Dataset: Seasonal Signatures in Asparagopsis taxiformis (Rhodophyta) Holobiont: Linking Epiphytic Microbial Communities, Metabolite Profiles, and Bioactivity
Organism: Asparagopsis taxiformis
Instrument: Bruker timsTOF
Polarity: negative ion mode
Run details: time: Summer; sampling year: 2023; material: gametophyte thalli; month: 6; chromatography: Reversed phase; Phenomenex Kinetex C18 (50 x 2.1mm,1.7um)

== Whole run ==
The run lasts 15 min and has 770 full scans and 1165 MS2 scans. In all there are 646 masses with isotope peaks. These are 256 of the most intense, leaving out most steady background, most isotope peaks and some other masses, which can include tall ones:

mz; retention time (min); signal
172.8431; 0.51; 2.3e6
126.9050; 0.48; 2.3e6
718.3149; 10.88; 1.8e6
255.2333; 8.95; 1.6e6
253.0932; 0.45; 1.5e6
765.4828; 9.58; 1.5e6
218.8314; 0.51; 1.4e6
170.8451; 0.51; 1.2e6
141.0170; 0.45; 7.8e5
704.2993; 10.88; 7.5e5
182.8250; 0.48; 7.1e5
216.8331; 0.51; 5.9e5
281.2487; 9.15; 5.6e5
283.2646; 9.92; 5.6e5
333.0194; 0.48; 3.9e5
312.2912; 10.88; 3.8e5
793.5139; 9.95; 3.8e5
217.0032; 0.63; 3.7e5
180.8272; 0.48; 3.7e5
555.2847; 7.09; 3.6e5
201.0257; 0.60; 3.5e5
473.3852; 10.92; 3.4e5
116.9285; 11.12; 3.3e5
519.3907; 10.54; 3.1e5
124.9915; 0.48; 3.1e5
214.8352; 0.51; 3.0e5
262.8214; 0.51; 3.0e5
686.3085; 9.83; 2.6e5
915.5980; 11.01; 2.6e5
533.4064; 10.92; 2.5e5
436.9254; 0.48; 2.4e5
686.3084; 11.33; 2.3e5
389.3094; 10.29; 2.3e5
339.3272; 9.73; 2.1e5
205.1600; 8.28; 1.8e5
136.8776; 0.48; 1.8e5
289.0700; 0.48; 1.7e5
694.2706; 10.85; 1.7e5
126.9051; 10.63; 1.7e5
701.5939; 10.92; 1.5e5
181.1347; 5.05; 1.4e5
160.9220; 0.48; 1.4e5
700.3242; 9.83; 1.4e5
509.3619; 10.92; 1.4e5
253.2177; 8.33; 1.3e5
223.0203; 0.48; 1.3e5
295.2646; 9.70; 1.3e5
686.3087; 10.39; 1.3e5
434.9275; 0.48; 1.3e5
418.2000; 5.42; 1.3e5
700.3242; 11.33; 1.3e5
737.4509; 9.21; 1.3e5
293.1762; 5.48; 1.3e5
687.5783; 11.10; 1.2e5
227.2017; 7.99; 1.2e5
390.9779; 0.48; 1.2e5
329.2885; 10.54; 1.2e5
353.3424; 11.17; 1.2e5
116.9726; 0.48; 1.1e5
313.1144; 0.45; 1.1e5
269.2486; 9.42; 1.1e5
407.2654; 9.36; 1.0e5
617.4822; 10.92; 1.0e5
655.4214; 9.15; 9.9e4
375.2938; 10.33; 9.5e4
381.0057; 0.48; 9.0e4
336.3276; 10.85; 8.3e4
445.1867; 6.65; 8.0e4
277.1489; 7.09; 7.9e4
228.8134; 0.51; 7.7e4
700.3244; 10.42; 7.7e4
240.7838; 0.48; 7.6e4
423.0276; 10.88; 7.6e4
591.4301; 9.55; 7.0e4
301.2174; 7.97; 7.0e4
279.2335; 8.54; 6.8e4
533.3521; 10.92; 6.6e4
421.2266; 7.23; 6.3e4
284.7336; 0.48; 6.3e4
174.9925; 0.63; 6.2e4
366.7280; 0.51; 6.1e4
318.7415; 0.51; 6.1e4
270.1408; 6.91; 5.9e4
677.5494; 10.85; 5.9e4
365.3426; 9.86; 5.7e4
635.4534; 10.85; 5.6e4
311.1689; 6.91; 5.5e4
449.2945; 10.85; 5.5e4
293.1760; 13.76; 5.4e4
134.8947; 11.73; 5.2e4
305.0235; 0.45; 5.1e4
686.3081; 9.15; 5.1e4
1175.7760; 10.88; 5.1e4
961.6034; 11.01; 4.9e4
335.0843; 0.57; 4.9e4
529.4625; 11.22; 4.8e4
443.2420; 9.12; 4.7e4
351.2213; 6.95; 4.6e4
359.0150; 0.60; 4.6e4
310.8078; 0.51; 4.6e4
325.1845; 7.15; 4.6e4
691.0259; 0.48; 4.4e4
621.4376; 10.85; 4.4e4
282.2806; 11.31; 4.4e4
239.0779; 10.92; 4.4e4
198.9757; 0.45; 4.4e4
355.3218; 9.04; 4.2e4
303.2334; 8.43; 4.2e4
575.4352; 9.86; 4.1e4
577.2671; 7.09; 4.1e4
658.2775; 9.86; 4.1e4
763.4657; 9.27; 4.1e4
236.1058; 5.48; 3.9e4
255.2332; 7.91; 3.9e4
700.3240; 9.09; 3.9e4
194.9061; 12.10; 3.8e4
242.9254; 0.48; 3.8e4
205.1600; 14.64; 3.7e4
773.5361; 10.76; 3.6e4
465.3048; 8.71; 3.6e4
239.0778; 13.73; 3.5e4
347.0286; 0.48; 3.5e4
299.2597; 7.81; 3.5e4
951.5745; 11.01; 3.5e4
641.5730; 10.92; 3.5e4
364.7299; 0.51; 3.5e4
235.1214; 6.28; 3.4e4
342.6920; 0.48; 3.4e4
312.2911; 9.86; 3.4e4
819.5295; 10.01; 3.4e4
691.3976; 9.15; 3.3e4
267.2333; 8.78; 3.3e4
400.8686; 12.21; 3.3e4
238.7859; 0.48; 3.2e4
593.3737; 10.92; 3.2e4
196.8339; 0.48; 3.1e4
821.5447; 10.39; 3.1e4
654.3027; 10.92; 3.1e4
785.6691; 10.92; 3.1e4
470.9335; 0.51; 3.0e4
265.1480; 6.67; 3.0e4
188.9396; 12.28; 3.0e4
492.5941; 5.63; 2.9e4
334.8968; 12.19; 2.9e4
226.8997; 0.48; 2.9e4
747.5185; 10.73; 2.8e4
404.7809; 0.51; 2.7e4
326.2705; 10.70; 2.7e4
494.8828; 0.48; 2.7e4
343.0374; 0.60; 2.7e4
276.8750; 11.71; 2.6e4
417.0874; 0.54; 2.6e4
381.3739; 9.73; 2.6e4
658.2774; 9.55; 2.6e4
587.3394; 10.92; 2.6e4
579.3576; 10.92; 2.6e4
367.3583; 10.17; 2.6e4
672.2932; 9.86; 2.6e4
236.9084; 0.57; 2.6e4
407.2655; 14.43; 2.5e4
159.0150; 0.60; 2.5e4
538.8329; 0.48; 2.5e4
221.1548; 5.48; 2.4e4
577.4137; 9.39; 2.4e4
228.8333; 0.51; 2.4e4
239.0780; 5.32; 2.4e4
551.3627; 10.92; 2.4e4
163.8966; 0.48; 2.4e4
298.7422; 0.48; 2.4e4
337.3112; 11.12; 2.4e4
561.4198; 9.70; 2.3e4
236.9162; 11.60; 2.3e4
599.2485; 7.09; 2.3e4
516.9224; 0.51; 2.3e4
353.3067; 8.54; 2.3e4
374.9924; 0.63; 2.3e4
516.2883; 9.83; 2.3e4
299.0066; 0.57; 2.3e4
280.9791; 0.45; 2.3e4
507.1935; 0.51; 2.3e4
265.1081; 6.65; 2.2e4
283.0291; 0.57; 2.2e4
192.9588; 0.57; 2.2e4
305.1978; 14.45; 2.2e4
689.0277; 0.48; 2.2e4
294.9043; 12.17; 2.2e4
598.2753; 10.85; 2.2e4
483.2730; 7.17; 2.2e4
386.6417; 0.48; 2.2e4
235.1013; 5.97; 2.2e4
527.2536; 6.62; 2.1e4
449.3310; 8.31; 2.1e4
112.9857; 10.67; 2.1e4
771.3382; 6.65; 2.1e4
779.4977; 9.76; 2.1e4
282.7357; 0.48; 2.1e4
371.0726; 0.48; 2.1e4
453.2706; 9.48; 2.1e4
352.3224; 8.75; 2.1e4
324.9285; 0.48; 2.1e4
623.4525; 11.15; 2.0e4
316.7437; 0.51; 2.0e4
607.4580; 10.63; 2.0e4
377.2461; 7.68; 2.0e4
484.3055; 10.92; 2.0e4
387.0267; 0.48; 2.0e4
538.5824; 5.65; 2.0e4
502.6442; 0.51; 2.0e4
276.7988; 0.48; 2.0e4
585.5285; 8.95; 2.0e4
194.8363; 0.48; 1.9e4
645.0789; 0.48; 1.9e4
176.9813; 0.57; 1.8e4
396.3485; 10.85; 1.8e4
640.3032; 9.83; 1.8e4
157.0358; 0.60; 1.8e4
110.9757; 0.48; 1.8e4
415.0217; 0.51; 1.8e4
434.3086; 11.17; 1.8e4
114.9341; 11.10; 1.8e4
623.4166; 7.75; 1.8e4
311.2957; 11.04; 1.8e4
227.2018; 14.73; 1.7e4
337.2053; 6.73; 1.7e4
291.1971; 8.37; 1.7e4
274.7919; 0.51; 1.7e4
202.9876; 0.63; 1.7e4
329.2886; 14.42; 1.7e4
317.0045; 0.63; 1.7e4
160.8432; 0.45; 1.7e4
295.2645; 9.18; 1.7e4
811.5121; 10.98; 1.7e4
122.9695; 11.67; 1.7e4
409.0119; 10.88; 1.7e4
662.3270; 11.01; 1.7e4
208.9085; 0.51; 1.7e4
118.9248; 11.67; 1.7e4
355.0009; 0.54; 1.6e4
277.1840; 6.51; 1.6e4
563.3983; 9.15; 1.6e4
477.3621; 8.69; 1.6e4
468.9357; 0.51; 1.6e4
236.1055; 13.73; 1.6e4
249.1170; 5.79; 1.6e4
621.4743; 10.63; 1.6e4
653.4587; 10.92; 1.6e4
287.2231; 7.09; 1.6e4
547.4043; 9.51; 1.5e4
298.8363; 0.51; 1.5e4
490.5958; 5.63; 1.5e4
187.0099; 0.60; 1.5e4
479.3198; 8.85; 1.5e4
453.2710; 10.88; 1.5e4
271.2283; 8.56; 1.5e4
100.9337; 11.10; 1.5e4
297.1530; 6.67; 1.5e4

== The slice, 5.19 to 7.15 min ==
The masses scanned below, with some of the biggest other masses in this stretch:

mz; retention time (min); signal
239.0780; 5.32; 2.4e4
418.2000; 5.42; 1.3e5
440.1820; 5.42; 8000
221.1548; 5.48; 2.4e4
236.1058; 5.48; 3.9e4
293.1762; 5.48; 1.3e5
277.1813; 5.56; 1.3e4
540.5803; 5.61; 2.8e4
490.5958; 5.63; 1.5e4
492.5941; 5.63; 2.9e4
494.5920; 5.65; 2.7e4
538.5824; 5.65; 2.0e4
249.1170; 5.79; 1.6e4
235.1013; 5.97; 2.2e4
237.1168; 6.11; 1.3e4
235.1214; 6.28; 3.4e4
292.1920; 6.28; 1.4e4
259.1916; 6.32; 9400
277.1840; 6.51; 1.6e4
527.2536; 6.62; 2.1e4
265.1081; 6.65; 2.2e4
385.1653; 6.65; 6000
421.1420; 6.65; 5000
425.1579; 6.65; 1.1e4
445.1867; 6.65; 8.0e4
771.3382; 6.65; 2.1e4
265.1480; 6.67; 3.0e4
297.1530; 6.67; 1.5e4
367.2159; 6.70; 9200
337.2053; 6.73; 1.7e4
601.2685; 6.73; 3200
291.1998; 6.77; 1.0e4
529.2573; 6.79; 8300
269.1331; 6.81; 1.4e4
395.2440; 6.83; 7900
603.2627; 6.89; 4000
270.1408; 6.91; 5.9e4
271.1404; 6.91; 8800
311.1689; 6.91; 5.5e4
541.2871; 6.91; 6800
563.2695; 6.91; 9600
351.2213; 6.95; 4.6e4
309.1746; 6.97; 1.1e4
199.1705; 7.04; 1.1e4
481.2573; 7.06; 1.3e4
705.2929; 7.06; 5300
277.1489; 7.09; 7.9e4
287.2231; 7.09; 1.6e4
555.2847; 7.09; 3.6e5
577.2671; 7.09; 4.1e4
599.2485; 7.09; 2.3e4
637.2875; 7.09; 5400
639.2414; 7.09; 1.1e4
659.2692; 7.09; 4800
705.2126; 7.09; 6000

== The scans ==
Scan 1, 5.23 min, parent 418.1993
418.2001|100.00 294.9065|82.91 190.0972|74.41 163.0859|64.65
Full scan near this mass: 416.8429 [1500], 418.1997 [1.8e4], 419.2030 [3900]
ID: Likely formula C22H25N7O2 ([M-H]-, ion C22H24N7O2-). This scan alone may not settle the call. Estimated probability 0.73.
Assigned peaks: 418.2001 = precursor; 190.0972 = C8H10N6-•; 163.0859 = C7H9N5-•
Candidates for C22H25N7O2 [M-H]-, with the chance of each: Cc1n[nH]c(C)c1Cc1c(C(=O)N2CCC(c3ccnc4ccnn34)CC2)noc1C 13%; Cn1cc(-c2[nH]c3cc(NC(=O)C(N)C4CCCCC4)cc4c3c2C=NNC4=O)cn1 6%; not listed 81%

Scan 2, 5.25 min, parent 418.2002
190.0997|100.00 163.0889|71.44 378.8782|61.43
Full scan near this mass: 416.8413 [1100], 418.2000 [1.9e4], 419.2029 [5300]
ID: The ion is C22H24N7O2-. This scan alone may not settle the call.

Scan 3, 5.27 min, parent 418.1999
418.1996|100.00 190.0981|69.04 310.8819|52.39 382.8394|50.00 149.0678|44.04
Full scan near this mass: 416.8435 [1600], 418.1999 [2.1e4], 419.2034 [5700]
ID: Ion formula probably C22H24N7O2-. This scan alone may not settle the call.

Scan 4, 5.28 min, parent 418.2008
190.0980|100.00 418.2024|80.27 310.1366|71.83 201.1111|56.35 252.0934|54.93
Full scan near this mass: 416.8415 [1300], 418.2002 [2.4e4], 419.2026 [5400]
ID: Ion formula probably C22H24N7O2-. This scan alone may not settle the call. Estimated probability 0.84.
Assigned peaks: 418.2024 = precursor; 201.1111 = C6H13N6O2-; 190.0980 = C10H12N3O-

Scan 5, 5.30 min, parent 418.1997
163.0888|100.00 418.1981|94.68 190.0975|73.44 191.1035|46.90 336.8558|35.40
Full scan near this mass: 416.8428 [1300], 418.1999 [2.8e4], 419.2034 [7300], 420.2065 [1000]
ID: The ion is C22H24N7O2-. This scan alone may not settle the call.

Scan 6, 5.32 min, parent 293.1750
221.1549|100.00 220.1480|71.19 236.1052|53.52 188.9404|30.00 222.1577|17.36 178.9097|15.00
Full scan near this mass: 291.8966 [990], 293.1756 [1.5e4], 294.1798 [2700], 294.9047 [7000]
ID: [M-H]- of C17H26O4; a weak lead is CC(C)(C)C1=CC(O)(CCC(=O)O)C=C(C(C)(C)C)C1=O or something close to it. Estimated probability 0.50.
Assigned peaks: 236.1052 = C13H16O4-•; 221.1549 = C14H21O2- loss of C3H4O2; 220.1480 = C14H20O2-•
Candidates for C17H26O4 [M-H]-, with the chance of each: CC(C)(C)C1=CC(O)(CCC(=O)O)C=C(C(C)(C)C)C1=O 43%; 2-(3,5-ditert-butyl-4-hydroxyphenoxy)propanoic acid, CC(Oc1cc(C(C)(C)C)c(O)c(C(C)(C)C)c1)C(=O)O 10%; not listed 47%

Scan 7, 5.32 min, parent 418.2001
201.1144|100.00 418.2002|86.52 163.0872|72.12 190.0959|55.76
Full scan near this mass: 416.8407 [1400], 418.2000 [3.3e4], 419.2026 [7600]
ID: Likely formula C22H25N7O2 ([M-H]-, ion C22H24N7O2-). Estimated probability 0.72.
Assigned peaks: 418.2002 = precursor; 201.1144 = C11H13N4-; 163.0872 = C9H11N2O-

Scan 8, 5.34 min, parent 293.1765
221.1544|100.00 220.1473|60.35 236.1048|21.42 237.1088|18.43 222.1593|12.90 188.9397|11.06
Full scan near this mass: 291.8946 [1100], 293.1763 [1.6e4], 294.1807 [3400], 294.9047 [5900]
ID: [M-H]- of C17H26O4; a weak lead is CC(C)(C)C1=CC(O)(CCC(=O)O)C=C(C(C)(C)C)C1=O or something close to it. Estimated probability 0.50.
Assigned peaks: 236.1048 = C13H16O4-•; 221.1544 = C14H21O2- loss of C3H4O2; 220.1473 = C14H20O2-•
Candidates for C17H26O4 [M-H]-, with the chance of each: CC(C)(C)C1=CC(O)(CCC(=O)O)C=C(C(C)(C)C)C1=O 43%; 2-(3,5-ditert-butyl-4-hydroxyphenoxy)propanoic acid, CC(Oc1cc(C(C)(C)C)c(O)c(C(C)(C)C)c1)C(=O)O 10%; not listed 47%

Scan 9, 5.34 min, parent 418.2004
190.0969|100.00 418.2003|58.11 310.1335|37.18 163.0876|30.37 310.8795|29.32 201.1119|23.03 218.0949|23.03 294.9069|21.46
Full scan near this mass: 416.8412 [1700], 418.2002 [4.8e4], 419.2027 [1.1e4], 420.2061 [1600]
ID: Ion formula probably C22H24N7O2-. This scan alone may not settle the call.

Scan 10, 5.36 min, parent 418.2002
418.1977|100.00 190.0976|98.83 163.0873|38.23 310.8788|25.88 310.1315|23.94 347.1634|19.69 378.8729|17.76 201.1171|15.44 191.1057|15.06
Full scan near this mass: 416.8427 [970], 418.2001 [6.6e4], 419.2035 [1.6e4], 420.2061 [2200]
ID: Likely formula C22H25N7O2 ([M-H]-, ion C22H24N7O2-). Estimated probability 0.72.
Assigned peaks: 418.1977 = precursor; 347.1634 = C19H19N6O- loss of C3H5NO; 310.1315 = C16H16N5O2- loss of C6H8N2; 191.1057 = C8H11N6-; 190.0976 = C8H10N6-•; 163.0873 = C9H11N2O-

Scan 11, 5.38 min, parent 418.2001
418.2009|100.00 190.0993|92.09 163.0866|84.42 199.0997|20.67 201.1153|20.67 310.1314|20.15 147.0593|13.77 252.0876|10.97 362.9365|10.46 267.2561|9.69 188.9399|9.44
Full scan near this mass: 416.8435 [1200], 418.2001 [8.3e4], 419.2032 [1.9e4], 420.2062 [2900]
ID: Likely formula C22H25N7O2 ([M-H]-, ion C22H24N7O2-). Estimated probability 0.75.
Assigned peaks: 418.2009 = precursor; 310.1314 = C16H16N5O2- loss of C6H8N2; 201.1153 = C11H13N4-; 199.0997 = C11H11N4-; 190.0993 = C10H12N3O-; 163.0866 = C7H9N5-•

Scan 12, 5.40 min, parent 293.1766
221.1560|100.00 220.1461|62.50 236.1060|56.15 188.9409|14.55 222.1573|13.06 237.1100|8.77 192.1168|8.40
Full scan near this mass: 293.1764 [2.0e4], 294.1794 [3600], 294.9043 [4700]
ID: The ion is C17H25O4-. This scan alone may not settle the call.

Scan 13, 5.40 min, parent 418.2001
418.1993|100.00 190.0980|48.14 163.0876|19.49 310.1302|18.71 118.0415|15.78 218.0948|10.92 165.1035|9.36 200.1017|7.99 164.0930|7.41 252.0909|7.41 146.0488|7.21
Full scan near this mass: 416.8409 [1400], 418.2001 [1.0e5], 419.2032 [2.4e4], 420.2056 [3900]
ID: Likely formula C22H25N7O2 ([M-H]-, ion C22H24N7O2-). Estimated probability 0.72.
Assigned peaks: 418.1993 = precursor; 310.1302 = C16H16N5O2- loss of C6H8N2; 252.0909 = C15H12N2O2-•; 190.0980 = C10H12N3O-; 165.1035 = C9H13N2O-; 163.0876 = C9H11N2O-; 146.0488 = C8H6N2O-•; 118.0415 = C6H4N3-

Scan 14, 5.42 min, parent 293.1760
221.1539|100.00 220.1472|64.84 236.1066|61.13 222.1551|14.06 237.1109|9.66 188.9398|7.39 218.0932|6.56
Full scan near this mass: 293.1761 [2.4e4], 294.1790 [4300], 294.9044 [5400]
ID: [M-H]- of C17H26O4; a weak lead is CC(C)(C)C1=CC(O)(CCC(=O)O)C=C(C(C)(C)C)C1=O or something close to it. Estimated probability 0.51.
Assigned peaks: 221.1539 = C14H21O2- loss of C3H4O2; 220.1472 = C14H20O2-•
Candidates for C17H26O4 [M-H]-, with the chance of each: CC(C)(C)C1=CC(O)(CCC(=O)O)C=C(C(C)(C)C)C1=O 44%; 2-(3,5-ditert-butyl-4-hydroxyphenoxy)propanoic acid, CC(Oc1cc(C(C)(C)C)c(O)c(C(C)(C)C)c1)C(=O)O 10%; not listed 46%

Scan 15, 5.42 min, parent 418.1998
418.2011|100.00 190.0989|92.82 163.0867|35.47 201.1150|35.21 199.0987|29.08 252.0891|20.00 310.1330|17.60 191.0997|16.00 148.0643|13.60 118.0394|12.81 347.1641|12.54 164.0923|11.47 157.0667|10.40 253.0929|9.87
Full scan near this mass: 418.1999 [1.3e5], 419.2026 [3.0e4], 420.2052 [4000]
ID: Likely formula C22H25N7O2 ([M-H]-, ion C22H24N7O2-). Estimated probability 0.74.
Assigned peaks: 418.2011 = precursor; 252.0891 = C13H10N5O- loss of C9H14N2O; 201.1150 = C11H13N4-; 199.0987 = C11H11N4-; 190.0989 = C10H12N3O-; 163.0867 = C7H9N5-•; 157.0667 = C11H9O-; 148.0643 = C8H8N2O-•

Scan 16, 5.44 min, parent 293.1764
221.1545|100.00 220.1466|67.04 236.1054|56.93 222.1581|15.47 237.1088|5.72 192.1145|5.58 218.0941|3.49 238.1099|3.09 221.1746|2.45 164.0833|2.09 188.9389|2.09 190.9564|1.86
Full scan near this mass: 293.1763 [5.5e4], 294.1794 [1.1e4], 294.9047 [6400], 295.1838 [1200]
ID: [M-H]- of C17H26O4; a weak lead is CC(C)(C)C1=CC(O)(CCC(=O)O)C=C(C(C)(C)C)C1=O or something close to it. Estimated probability 0.51.
Assigned peaks: 236.1054 = C13H16O4-•; 221.1545 = C14H21O2- loss of C3H4O2; 220.1466 = C14H20O2-•
Candidates for C17H26O4 [M-H]-, with the chance of each: CC(C)(C)C1=CC(O)(CCC(=O)O)C=C(C(C)(C)C)C1=O 44%; 2-(3,5-ditert-butyl-4-hydroxyphenoxy)propanoic acid, CC(Oc1cc(C(C)(C)C)c(O)c(C(C)(C)C)c1)C(=O)O 10%; not listed 46%

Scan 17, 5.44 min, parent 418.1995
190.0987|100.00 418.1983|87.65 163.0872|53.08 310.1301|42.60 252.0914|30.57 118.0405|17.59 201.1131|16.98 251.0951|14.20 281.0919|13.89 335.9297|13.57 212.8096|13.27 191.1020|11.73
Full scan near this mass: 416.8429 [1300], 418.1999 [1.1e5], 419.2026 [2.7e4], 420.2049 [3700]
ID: Likely formula C22H25N7O2 ([M-H]-, ion C22H24N7O2-). Estimated probability 0.73.
Assigned peaks: 418.1983 = precursor; 310.1301 = C16H16N5O2- loss of C6H8N2; 281.0919 = C14H11N5O2-•; 252.0914 = C15H12N2O2-•; 251.0951 = C16H13NO2-•; 190.0987 = C10H12N3O-; 163.0872 = C9H11N2O-; 118.0405 = C6H4N3-

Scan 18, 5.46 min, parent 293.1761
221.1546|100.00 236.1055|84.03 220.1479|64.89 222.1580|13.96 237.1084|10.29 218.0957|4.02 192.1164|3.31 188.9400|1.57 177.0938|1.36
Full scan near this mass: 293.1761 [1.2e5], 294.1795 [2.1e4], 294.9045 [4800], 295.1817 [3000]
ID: [M-H]- of C17H26O4; a weak lead is CC(C)(C)C1=CC(O)(CCC(=O)O)C=C(C(C)(C)C)C1=O or something close to it. Estimated probability 0.51.
Assigned peaks: 236.1055 = C13H16O4-•; 221.1546 = C14H21O2- loss of C3H4O2; 220.1479 = C14H20O2-•
Candidates for C17H26O4 [M-H]-, with the chance of each: CC(C)(C)C1=CC(O)(CCC(=O)O)C=C(C(C)(C)C)C1=O 44%; 2-(3,5-ditert-butyl-4-hydroxyphenoxy)propanoic acid, CC(Oc1cc(C(C)(C)C)c(O)c(C(C)(C)C)c1)C(=O)O 10%; not listed 46%

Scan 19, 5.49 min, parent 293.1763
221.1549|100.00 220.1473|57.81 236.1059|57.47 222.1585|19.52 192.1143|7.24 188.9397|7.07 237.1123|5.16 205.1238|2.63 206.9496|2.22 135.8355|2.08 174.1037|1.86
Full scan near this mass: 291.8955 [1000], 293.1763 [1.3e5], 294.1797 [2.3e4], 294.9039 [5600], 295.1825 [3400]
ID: The ion is C17H25O4-. Estimated probability 1.00.
Assigned peaks: 236.1059 = C13H16O4-•; 221.1549 = C14H21O2- loss of C3H4O2; 220.1473 = C14H20O2-•

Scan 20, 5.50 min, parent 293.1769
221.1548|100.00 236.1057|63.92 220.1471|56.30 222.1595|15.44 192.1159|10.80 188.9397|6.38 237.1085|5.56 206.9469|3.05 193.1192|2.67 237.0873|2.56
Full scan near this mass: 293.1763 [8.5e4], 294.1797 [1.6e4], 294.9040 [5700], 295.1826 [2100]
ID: [M-H]- of C17H26O4; a weak lead is CC(C)(C)C1=CC(O)(CCC(=O)O)C=C(C(C)(C)C)C1=O or something close to it. Estimated probability 0.51.
Assigned peaks: 236.1057 = C13H16O4-•; 221.1548 = C14H21O2- loss of C3H4O2; 220.1471 = C14H20O2-•; 192.1159 = C12H16O2-•
Candidates for C17H26O4 [M-H]-, with the chance of each: CC(C)(C)C1=CC(O)(CCC(=O)O)C=C(C(C)(C)C)C1=O 44%; 2-(3,5-ditert-butyl-4-hydroxyphenoxy)propanoic acid, CC(Oc1cc(C(C)(C)C)c(O)c(C(C)(C)C)c1)C(=O)O 10%; not listed 46%

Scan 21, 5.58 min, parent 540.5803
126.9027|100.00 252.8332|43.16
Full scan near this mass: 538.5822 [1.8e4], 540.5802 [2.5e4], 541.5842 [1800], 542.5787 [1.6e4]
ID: Likely inorganic or metal-containing ion. This scan alone may not settle the call. Estimated probability 0.78.

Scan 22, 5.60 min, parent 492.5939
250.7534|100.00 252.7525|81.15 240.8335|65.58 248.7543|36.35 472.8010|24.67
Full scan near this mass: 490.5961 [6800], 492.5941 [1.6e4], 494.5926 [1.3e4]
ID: Likely inorganic or metal-containing ion. Estimated probability 0.80.

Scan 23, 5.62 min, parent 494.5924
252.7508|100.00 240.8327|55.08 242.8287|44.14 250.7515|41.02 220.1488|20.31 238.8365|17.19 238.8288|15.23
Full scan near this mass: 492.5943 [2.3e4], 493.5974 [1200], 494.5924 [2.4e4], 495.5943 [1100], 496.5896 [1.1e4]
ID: Likely inorganic or metal-containing ion. Estimated probability 0.80.

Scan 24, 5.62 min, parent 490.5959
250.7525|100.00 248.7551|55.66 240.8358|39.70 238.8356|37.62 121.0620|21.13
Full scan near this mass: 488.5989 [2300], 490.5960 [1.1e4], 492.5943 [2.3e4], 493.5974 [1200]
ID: Likely inorganic or metal-containing ion. Estimated probability 0.80.

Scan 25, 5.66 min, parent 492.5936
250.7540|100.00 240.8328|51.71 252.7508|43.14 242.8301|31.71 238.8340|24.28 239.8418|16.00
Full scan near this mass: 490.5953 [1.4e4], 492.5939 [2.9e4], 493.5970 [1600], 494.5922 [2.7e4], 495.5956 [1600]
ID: Likely inorganic or metal-containing ion. Estimated probability 0.80.

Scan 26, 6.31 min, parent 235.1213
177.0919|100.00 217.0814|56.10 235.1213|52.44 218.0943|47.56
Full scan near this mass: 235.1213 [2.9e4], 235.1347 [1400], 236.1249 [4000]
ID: Ion formula probably C11H15N4O2-. This scan alone may not settle the call.

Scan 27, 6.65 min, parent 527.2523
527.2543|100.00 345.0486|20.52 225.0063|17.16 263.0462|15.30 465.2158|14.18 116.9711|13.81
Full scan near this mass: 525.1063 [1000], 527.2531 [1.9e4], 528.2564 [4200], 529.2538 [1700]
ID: The ion is C23H43O11S-. This scan alone may not settle the call.

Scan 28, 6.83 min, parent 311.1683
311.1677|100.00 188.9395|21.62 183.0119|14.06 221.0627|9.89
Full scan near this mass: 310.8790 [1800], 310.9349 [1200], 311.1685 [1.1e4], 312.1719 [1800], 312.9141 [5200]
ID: The ion is C17H27O3S-. This scan alone may not settle the call.

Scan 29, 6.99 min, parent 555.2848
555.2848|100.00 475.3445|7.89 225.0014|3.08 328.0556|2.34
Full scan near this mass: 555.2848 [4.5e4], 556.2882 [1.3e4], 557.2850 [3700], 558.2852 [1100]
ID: Ion formula probably C25H47O11S-.

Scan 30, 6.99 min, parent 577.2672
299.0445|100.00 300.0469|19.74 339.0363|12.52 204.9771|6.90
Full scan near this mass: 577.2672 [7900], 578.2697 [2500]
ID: Appears at about the same time as scan 29, and the two masses fit one molecule, C25H48O11S, as [M-H]- there and [M+Na-2H]- here. Tentatively the lipid SQMG 16:0 (C25H48O11S, [M+Na-2H]-). This ion alone may not settle the call. Estimated probability 0.67.
Assigned peaks: 339.0363 = C9H16NaO10S-; 299.0445 = C9H15O9S-

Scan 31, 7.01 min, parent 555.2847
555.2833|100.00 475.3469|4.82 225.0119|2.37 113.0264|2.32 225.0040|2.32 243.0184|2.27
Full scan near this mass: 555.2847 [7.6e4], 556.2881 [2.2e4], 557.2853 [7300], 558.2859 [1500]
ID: Comes out with scan 30, and the two masses fit one molecule, C25H48O11S, as [M+Na-2H]- there and [M-H]- here. So this ion is probably C25H47O11S-.

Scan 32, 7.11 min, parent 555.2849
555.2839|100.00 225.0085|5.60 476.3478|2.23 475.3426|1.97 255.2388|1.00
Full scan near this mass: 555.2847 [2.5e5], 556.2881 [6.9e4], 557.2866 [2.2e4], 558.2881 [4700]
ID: Comes out with scan 30, and the two masses fit one molecule, C25H48O11S, as [M+Na-2H]- there and [M-H]- here. So this ion is probably C25H47O11S-.
Assigned peaks: 555.2839 = precursor; 225.0085 = C6H9O7S-

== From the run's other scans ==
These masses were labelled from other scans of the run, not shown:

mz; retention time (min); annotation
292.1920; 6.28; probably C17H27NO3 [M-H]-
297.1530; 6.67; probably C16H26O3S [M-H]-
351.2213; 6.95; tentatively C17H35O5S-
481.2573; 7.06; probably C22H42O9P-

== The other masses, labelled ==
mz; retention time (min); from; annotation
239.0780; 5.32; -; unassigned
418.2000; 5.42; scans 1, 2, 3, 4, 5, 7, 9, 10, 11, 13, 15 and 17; probably C22H25N7O2 [M-H]-
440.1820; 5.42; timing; probably [M+Na-2H]- of the molecule that gives 418.2000 (C22H25N7O2)
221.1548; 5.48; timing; probably an in-source fragment of the molecule that gives 293.1762 (tentatively CC(C)(C)C1=CC(O)(CCC(=O)O)C=C(C(C)(C)C)C1=O or an isomer), usually a lab contaminant
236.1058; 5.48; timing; probably an in-source fragment of the molecule that gives 293.1762 (tentatively CC(C)(C)C1=CC(O)(CCC(=O)O)C=C(C(C)(C)C)C1=O or an isomer), usually a lab contaminant
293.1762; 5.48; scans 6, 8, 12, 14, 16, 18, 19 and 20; tentatively CC(C)(C)C1=CC(O)(CCC(=O)O)C=C(C(C)(C)C)C1=O or an isomer, C17H26O4 [M-H]-, usually a lab contaminant
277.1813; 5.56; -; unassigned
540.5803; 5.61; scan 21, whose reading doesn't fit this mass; unassigned
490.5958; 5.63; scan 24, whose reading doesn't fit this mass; unassigned
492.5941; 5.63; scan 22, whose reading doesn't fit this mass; unassigned
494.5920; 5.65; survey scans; probably an isotope peak of 492.5941
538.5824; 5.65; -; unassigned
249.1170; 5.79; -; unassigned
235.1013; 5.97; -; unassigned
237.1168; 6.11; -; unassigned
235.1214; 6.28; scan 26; tentatively C11H15N4O2-
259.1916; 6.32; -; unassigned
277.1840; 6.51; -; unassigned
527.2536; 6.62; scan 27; probably C23H43O11S-
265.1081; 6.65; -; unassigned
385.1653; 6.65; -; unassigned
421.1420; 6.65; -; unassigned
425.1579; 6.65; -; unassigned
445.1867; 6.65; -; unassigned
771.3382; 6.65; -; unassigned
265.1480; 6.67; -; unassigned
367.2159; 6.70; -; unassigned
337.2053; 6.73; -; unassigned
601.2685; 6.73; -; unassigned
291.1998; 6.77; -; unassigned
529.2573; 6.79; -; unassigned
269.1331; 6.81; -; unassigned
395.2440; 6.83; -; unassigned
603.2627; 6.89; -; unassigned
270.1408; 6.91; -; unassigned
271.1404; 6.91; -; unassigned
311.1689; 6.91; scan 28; probably C17H27O3S-
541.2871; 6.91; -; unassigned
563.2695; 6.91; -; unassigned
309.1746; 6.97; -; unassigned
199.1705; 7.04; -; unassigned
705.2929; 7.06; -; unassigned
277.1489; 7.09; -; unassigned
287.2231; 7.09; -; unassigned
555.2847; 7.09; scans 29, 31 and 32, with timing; probably [M-H]- of the molecule that gives 577.2671 (tentatively SQMG 16:0)
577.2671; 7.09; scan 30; tentatively SQMG 16:0, C25H48O11S [M+Na-2H]-
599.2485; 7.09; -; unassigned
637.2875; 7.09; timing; probably [M-H+CH3COONa]- of the molecule that gives 577.2671 (tentatively SQMG 16:0)
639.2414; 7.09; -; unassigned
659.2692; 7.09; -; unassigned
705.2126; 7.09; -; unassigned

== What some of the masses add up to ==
- At 5.42 min, 2 masses probably come from one molecule, C22H25N7O2: 418.2000 [M-H]- and 440.1820 [M+Na-2H]-.
- At 5.48 min, 3 masses probably come from one molecule, tentatively CC(C)(C)C1=CC(O)(CCC(=O)O)C=C(C(C)(C)C)C1=O or an isomer (C17H26O4), usually a lab contaminant: 293.1762 [M-H]-, 221.1548 fragment and 236.1058 fragment.
- At 7.09 min, 3 masses probably come from one molecule, tentatively SQMG 16:0 (C25H48O11S): 577.2671 [M+Na-2H]-, 555.2847 [M-H]- and 637.2875 [M-H+CH3COONa]-.